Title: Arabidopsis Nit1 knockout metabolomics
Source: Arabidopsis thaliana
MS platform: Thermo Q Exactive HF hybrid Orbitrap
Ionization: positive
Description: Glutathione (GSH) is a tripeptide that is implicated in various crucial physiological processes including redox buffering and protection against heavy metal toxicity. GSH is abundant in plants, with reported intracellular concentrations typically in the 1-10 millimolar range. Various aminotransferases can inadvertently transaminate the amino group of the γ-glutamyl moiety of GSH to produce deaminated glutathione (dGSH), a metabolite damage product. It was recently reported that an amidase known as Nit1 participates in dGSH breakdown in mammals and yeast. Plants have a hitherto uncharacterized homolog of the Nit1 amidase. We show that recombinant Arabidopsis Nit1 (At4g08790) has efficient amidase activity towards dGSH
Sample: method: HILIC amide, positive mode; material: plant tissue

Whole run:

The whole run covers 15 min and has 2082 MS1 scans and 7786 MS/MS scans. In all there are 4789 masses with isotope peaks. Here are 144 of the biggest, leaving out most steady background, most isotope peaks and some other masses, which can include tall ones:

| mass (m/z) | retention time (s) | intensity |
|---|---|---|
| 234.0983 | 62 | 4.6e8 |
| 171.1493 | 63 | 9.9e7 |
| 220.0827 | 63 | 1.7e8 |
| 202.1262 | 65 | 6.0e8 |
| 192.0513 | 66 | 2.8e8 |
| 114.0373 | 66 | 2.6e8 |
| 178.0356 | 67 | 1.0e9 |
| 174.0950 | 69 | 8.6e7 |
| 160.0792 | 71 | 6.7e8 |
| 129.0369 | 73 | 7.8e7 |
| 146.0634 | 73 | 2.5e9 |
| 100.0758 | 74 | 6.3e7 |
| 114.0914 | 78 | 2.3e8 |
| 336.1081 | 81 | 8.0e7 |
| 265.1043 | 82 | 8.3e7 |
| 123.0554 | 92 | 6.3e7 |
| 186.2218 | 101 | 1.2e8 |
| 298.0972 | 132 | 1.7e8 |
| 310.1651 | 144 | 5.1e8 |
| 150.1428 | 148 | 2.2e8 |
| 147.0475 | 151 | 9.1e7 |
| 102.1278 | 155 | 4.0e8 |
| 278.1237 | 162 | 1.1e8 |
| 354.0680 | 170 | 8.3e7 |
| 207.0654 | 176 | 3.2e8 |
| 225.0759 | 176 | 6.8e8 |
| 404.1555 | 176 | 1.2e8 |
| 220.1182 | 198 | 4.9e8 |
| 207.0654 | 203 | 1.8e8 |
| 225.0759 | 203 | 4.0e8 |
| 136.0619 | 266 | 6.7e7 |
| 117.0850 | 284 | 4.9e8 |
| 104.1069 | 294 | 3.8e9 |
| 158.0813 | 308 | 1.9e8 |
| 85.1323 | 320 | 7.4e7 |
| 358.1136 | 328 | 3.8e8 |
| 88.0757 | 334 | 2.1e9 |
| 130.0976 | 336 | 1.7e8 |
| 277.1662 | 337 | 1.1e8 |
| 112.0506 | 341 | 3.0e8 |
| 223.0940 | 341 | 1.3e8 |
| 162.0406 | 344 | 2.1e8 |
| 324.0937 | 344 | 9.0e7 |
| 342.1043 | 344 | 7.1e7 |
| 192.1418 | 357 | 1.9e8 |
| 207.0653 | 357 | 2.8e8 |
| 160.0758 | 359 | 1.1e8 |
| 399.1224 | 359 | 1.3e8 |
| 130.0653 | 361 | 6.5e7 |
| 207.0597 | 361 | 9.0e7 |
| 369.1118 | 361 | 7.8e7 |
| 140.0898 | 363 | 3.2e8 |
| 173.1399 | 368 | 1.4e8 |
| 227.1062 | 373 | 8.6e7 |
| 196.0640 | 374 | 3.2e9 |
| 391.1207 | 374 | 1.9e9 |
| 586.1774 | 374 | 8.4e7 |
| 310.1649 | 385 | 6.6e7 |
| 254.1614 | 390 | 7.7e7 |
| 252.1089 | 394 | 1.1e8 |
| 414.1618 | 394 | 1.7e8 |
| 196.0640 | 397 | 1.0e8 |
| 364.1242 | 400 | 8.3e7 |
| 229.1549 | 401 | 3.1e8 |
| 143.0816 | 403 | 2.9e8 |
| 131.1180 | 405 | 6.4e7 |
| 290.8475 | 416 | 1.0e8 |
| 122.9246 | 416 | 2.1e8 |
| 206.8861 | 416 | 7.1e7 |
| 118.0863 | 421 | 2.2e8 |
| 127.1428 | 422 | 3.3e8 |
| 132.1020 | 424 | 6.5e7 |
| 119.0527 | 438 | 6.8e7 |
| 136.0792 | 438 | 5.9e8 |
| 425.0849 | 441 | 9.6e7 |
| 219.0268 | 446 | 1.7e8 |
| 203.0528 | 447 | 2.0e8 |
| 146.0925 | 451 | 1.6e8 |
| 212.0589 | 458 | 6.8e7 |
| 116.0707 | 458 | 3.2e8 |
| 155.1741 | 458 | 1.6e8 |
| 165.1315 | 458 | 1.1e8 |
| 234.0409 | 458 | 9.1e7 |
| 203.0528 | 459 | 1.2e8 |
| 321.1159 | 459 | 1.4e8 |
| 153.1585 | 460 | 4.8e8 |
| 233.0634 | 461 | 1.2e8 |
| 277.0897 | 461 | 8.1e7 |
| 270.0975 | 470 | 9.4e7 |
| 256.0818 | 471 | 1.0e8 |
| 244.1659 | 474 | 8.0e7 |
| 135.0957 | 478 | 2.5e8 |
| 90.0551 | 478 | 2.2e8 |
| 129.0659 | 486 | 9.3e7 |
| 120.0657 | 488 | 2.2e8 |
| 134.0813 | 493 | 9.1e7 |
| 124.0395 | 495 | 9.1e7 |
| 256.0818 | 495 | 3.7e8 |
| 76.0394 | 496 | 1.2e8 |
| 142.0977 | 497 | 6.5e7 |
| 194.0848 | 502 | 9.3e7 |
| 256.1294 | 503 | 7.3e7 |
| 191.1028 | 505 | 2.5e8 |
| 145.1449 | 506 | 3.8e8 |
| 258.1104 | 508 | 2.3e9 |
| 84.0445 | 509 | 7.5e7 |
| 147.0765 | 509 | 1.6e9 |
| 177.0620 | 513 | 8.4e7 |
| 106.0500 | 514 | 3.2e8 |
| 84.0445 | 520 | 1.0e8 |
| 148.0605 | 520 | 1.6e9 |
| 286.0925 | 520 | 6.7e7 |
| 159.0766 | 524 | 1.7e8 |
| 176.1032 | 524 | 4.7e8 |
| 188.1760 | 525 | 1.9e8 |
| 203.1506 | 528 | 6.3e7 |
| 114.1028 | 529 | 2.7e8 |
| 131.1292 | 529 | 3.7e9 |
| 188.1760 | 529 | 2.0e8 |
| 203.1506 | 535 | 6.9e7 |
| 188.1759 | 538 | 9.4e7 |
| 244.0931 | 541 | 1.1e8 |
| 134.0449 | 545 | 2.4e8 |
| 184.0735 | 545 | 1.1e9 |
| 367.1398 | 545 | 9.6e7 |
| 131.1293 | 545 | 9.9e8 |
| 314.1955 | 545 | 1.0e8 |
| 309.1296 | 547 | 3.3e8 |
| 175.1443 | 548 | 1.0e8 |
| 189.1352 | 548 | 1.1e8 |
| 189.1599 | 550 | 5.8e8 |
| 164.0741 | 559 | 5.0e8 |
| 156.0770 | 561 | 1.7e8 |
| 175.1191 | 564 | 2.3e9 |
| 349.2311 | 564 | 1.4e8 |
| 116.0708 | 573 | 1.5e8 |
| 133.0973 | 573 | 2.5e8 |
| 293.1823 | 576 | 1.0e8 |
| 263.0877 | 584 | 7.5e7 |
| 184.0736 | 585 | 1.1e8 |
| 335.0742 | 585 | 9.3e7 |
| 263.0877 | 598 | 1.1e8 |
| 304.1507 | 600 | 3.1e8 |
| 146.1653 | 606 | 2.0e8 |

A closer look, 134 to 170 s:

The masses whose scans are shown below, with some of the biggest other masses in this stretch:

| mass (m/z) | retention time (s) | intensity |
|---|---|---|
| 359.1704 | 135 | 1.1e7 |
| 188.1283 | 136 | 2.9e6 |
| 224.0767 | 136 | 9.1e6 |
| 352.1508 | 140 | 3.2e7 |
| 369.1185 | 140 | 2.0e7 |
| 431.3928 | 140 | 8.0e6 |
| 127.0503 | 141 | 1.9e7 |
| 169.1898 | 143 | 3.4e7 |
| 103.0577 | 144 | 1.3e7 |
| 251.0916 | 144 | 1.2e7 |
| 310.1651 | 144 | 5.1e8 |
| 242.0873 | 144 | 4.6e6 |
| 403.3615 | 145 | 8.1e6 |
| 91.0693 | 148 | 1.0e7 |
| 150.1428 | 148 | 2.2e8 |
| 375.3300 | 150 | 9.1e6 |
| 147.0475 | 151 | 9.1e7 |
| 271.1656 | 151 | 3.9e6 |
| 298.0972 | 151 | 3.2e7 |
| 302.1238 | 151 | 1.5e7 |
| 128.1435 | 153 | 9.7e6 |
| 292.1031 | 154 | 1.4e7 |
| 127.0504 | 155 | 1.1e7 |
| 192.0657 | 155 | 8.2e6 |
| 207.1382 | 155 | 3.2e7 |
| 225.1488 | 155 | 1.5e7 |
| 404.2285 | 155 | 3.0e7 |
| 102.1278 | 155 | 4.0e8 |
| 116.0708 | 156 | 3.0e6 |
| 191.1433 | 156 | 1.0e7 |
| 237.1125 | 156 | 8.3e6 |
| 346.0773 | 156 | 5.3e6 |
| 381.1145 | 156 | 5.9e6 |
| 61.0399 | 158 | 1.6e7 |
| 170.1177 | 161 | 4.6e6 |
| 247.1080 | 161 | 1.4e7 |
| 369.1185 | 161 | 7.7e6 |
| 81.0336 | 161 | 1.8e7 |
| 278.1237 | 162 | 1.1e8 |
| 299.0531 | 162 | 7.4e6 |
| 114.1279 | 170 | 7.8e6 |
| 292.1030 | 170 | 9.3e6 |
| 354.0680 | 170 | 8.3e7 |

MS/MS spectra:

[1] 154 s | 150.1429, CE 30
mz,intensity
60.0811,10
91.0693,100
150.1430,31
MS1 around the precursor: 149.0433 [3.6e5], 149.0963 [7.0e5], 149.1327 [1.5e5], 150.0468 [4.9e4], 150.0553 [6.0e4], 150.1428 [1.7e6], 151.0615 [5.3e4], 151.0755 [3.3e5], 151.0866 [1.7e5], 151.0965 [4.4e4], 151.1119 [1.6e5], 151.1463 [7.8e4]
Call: Precursor loses C3H9N to 91.0693.

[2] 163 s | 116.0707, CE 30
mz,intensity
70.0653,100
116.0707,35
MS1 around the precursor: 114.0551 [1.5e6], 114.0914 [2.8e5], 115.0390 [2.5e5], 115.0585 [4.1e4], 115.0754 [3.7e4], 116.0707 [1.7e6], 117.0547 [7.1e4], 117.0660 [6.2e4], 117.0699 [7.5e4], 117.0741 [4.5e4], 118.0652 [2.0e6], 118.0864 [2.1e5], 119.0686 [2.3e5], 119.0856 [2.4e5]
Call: The ion is C5H10NO2+. (p = 1.00) Likely class: Carboxylic acids and derivatives. Possibly formed in the source.

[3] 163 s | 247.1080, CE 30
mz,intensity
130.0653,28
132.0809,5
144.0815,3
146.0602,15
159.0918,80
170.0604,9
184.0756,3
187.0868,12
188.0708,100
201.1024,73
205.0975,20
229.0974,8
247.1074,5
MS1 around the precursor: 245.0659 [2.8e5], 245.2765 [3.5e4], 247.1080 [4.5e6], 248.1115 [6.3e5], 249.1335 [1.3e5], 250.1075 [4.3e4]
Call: Level 2: N-Acetyltryptophan | C13H14N2O3 | [M+H]+ | CC(O)=NC(Cc1c[nH]c2ccccc12)C(=O)O. (Organic acids and derivatives > Carboxylic acids and derivatives)

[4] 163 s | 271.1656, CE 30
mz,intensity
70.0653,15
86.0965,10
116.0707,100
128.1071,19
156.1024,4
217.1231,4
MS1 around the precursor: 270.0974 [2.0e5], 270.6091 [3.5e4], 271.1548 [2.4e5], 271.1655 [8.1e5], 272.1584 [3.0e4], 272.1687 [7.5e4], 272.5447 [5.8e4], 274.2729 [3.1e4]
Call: Likely formula C13H22N2O4 ([M+H]+, ion C13H23N2O4+). (p = 0.98). Likely class: Carboxylic acids and derivatives.
Candidates for C13H22N2O4 [M+H]+, with the chance of each: 10% CC(=O)NC(CC(C)C)C(=O)N1CCCC1C(=O)O; 7% CCC(C)C(NC(C)=O)C(=O)N1CCCC1C(=O)O (in silico); 83% other

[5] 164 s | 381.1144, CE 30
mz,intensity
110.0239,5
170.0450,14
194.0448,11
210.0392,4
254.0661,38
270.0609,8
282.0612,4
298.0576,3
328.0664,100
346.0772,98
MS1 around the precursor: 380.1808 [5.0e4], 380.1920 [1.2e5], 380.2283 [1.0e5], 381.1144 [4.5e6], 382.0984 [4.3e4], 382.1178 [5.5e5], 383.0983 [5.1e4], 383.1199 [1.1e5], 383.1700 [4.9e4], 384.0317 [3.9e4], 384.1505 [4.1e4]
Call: Assigned ions: 346.0772 C13H16NO10+, 328.0664 C13H14NO9+, 270.0609 C11H12NO7+, 254.0661 C11H12NO6+, 194.0448 C9H8NO4+, 170.0450 C7H8NO4+. Ion formula probably C13H21N2O11+. (p = 0.68)

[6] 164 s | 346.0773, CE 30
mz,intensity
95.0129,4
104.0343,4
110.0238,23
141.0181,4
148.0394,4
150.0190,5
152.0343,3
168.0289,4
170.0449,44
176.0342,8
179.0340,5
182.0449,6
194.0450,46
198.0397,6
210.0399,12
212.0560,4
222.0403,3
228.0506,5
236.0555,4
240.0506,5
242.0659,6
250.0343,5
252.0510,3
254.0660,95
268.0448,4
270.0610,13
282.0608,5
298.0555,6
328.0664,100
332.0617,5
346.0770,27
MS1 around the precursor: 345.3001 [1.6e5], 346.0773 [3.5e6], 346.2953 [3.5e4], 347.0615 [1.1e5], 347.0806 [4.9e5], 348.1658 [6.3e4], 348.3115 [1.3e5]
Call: Elutes with scan 5, whose fragments include this mass, so it may be a piece broken off in the ion source. Going by this scan only: The ion is C13H16NO10+. (p = 0.93)

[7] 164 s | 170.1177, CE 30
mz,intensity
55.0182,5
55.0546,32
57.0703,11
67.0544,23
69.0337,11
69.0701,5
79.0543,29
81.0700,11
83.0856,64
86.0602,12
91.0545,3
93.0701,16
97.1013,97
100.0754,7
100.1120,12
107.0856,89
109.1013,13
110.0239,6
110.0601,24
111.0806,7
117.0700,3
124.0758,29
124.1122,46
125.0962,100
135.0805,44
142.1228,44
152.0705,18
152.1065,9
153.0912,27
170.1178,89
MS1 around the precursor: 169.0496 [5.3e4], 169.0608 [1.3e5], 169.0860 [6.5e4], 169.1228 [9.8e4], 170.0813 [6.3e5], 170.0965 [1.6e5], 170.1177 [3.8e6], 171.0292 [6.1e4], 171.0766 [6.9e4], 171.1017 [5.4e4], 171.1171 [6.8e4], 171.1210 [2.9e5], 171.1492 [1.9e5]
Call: The ion is C9H16NO2+. (p = 1.00)

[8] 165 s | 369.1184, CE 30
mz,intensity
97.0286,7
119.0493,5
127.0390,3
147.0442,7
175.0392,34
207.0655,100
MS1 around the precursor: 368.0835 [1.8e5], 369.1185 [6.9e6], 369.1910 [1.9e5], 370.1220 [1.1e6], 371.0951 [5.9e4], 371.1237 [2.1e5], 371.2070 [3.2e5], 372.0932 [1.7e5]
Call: Fragment formulas: 207.0655 C11H11O4+, 175.0392 C10H7O3+, 147.0442 C9H7O2+, 119.0493 C8H7O+, 97.0286 C5H5O2+. The ion is C17H21O9+. (p = 1.00) Likely class: Cinnamic acids and derivatives.

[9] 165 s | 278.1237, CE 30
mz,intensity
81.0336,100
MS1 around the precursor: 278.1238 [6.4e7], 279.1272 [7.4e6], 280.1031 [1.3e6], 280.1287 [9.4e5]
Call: Likely formula C11H16O7 ([M+NH4]+, ion C11H20NO7+). (p = 0.91). Likely class: Organooxygen compounds.
Candidates for C11H16O7 [M+NH4]+, with the chance of each: 19% 2-(furan-2-ylmethoxy)-6-(hydroxymethyl)oxane-3,4,5-triol, OCC1OC(OCc2ccco2)C(O)C(O)C1O (in silico); 6% beta-Furfuryl-beta-glucoside, OCC1OC(OCc2ccoc2)C(O)C(O)C1O; 75% other

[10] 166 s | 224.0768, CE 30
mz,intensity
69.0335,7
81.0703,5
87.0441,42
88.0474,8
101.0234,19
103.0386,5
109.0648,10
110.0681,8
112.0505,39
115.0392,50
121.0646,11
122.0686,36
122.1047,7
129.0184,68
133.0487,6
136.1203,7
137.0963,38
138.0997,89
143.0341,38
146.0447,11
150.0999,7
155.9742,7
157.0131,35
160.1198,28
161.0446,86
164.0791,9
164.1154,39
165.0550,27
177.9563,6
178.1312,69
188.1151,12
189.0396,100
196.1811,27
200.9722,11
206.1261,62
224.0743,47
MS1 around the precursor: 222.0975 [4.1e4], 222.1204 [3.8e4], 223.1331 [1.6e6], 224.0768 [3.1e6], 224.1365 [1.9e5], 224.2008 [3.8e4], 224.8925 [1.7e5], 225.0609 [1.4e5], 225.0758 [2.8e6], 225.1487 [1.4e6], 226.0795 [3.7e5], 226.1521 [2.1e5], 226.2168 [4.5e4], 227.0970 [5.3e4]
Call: Precursor loses H2O + NH3 to 189.0396. Likely formula C7H10O7 ([M+NH4]+, ion C7H14NO7+).

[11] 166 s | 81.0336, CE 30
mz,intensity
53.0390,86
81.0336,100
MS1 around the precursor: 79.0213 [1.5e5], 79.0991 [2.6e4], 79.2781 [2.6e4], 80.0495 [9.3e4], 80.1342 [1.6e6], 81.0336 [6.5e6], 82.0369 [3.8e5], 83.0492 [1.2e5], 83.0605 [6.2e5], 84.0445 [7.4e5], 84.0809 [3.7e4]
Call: Comes out with scan 9, whose fragments include this mass, so it may be a piece formed before the scan. Without that clue: The ion is C5H5O+. (p = 1.00)

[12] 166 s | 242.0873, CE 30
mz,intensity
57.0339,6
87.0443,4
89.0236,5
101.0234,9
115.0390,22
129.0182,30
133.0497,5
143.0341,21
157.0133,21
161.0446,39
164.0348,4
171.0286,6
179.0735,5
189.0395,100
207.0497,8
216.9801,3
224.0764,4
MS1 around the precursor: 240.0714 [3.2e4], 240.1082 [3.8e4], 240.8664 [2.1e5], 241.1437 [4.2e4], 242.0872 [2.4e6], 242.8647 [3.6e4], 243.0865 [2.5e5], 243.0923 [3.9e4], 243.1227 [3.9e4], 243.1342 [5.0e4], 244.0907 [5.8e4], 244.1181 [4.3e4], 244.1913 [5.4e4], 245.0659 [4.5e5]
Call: Likely formula C7H12O8 ([M+NH4]+, ion C7H16NO8+). (p = 1.00).
Candidates for C7H12O8 [M+NH4]+, with the chance of each: 7% 2,3,5-trihydroxy-4-methoxyhexanedioic acid, COC(C(O)C(=O)O)C(O)C(O)C(=O)O; 4% 3,4,5,6-tetrahydroxy-4-methoxyoxane-2-carboxylic acid, COC1(O)C(O)C(O)OC(C(=O)O)C1O; 4% 3,4,5,6-tetrahydroxy-3-methoxyoxane-2-carboxylic acid, COC1(O)C(C(=O)O)OC(O)C(O)C1O; 3% 2,3,4-trihydroxy-5-methoxyhexanedioic acid, COC(C(=O)O)C(O)C(O)C(O)C(=O)O (in silico); 82% other

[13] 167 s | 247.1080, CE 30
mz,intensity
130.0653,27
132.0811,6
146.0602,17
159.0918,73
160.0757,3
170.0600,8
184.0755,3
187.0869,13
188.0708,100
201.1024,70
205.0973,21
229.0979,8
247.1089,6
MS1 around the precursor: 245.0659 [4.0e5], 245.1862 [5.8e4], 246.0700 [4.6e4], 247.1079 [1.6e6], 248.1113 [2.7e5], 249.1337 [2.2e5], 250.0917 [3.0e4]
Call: Neutral losses: CH2O2 (formic acid (or H2O + CO)) to 201.1024. Marker ions: 159.0918 tryptophan immonium, 130.0653 indolylmethyl (quinolinium). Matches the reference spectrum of N-Acetyltryptophan. Formula C13H14N2O3, ion [M+H]+, structure CC(O)=NC(Cc1c[nH]c2ccccc12)C(=O)O. (Organic acids and derivatives / Carboxylic acids and derivatives)

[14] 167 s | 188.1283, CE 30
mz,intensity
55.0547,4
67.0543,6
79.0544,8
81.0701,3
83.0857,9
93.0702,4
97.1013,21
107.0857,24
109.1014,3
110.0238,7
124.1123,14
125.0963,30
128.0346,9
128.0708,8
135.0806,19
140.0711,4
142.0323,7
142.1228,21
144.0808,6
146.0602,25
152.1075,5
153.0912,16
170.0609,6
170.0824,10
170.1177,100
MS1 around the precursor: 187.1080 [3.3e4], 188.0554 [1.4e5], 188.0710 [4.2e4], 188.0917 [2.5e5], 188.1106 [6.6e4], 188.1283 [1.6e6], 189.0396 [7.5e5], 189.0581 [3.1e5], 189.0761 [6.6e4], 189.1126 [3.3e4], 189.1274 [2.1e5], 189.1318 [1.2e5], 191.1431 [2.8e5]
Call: Assigned product ions: 170.1177 C9H16NO2+, 125.0963 C8H13O+. Likely formula C9H17NO3 ([M+H]+, ion C9H18NO3+). (p = 0.92)

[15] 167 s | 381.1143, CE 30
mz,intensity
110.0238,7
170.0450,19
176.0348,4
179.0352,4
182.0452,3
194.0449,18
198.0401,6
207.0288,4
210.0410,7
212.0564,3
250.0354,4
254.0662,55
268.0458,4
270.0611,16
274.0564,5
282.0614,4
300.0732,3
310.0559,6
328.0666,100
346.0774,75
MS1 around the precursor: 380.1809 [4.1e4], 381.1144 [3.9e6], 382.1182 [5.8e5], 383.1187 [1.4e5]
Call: Likely formula C13H17NO11 ([M+NH4]+, ion C13H21N2O11+). (p = 0.80)

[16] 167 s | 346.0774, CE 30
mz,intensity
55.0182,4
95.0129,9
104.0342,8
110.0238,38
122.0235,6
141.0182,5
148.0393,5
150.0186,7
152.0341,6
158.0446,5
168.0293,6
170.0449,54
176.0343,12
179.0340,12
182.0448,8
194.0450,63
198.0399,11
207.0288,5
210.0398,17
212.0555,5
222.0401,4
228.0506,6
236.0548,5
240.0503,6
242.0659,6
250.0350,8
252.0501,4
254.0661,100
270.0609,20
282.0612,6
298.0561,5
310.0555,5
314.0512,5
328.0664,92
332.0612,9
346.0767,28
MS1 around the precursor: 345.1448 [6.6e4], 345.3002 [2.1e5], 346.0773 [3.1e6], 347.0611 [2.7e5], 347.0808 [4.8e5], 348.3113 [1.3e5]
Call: Appears at about the same time as scan 15, and together they fit one molecule, C13H17NO11, as [M+NH4]+ there and [M+H-H2O]+ here. That would make the ion C13H16NO10+.

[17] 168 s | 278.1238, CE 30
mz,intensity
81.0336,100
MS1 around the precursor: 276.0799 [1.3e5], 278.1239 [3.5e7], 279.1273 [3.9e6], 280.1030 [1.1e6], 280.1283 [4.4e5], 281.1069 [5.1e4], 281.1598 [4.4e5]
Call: Likely formula C11H16O7 ([M+NH4]+, ion C11H20NO7+). (p = 0.91). Likely class: Organooxygen compounds.
Candidates for C11H16O7 [M+NH4]+, with the chance of each: 19% 2-(furan-2-ylmethoxy)-6-(hydroxymethyl)oxane-3,4,5-triol, OCC1OC(OCc2ccco2)C(O)C(O)C1O (in silico); 6% beta-Furfuryl-beta-glucoside, OCC1OC(OCc2ccoc2)C(O)C(O)C1O; 75% other

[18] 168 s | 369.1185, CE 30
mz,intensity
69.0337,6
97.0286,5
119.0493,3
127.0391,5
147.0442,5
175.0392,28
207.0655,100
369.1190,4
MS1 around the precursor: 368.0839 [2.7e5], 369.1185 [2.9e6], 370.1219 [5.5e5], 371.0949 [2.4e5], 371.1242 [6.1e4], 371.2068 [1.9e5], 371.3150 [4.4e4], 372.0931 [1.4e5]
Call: Fragments: 207.0655 C11H11O4+, 175.0392 C10H7O3+, 147.0442 C9H7O2+, 127.0391 C6H7O3+, 97.0286 C5H5O2+, 69.0337 C4H5O+. The ion is C17H21O9+. (p = 1.00) Likely class: Cinnamic acids and derivatives.

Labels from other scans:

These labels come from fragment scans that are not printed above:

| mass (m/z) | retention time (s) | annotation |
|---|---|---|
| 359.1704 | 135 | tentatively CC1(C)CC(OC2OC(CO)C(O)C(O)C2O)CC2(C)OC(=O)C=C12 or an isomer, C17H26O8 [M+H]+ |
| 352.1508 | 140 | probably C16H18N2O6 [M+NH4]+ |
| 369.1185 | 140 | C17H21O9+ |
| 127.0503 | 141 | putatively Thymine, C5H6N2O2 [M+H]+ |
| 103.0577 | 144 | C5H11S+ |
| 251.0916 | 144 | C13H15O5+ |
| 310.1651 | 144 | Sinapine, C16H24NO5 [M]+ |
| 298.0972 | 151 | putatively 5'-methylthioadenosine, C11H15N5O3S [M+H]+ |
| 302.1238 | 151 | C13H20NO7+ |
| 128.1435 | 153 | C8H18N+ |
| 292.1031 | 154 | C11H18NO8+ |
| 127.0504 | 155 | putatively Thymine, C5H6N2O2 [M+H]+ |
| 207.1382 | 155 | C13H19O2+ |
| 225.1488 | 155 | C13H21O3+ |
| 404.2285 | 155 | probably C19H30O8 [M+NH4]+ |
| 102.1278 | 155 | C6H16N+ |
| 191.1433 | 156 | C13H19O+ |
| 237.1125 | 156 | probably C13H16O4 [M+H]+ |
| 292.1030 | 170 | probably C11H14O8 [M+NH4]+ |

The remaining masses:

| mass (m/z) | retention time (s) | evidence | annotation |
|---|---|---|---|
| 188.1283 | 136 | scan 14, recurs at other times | probably C9H17NO3 [M+H]+ (perhaps background, or a peak's tail) |
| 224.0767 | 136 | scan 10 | probably C7H10O7 [M+NH4]+ |
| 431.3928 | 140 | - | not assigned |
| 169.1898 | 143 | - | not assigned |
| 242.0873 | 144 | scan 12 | probably C7H12O8 [M+NH4]+ |
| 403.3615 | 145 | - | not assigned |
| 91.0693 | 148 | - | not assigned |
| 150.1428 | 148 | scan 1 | not assigned |
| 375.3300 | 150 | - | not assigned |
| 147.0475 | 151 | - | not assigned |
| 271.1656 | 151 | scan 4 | probably C13H22N2O4 [M+H]+ |
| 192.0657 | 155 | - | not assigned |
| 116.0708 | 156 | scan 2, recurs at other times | C5H10NO2+ (perhaps background, or a peak's tail) |
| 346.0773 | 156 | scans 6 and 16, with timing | probably [M+H-H2O]+ of the molecule that gives 381.1145 (C13H17NO11) |
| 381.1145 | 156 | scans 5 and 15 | probably C13H17NO11 [M+NH4]+ |
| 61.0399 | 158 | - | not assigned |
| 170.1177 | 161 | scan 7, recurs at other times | C9H16NO2+ (perhaps background, or a peak's tail) |
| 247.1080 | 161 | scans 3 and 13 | putatively N-Acetyltryptophan, C13H14N2O3 [M+H]+ |
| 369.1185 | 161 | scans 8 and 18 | C17H21O9+ |
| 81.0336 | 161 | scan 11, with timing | C5H5O+, probably an in-source fragment of the molecule that gives 278.1237 (C11H16O7) |
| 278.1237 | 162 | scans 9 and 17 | probably C11H16O7 [M+NH4]+ |
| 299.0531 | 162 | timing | probably [M+K]+ of the molecule that gives 278.1237 (C11H16O7) |
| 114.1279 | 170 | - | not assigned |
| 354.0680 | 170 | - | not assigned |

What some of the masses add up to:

- At 156 s, 2 masses probably come from one molecule, C13H17NO11: 381.1145 [M+NH4]+ and 346.0773 [M+H-H2O]+.
- At 162 s, 3 masses probably come from one molecule, C11H16O7: 278.1237 [M+NH4]+, 299.0531 [M+K]+ and 81.0336 fragment.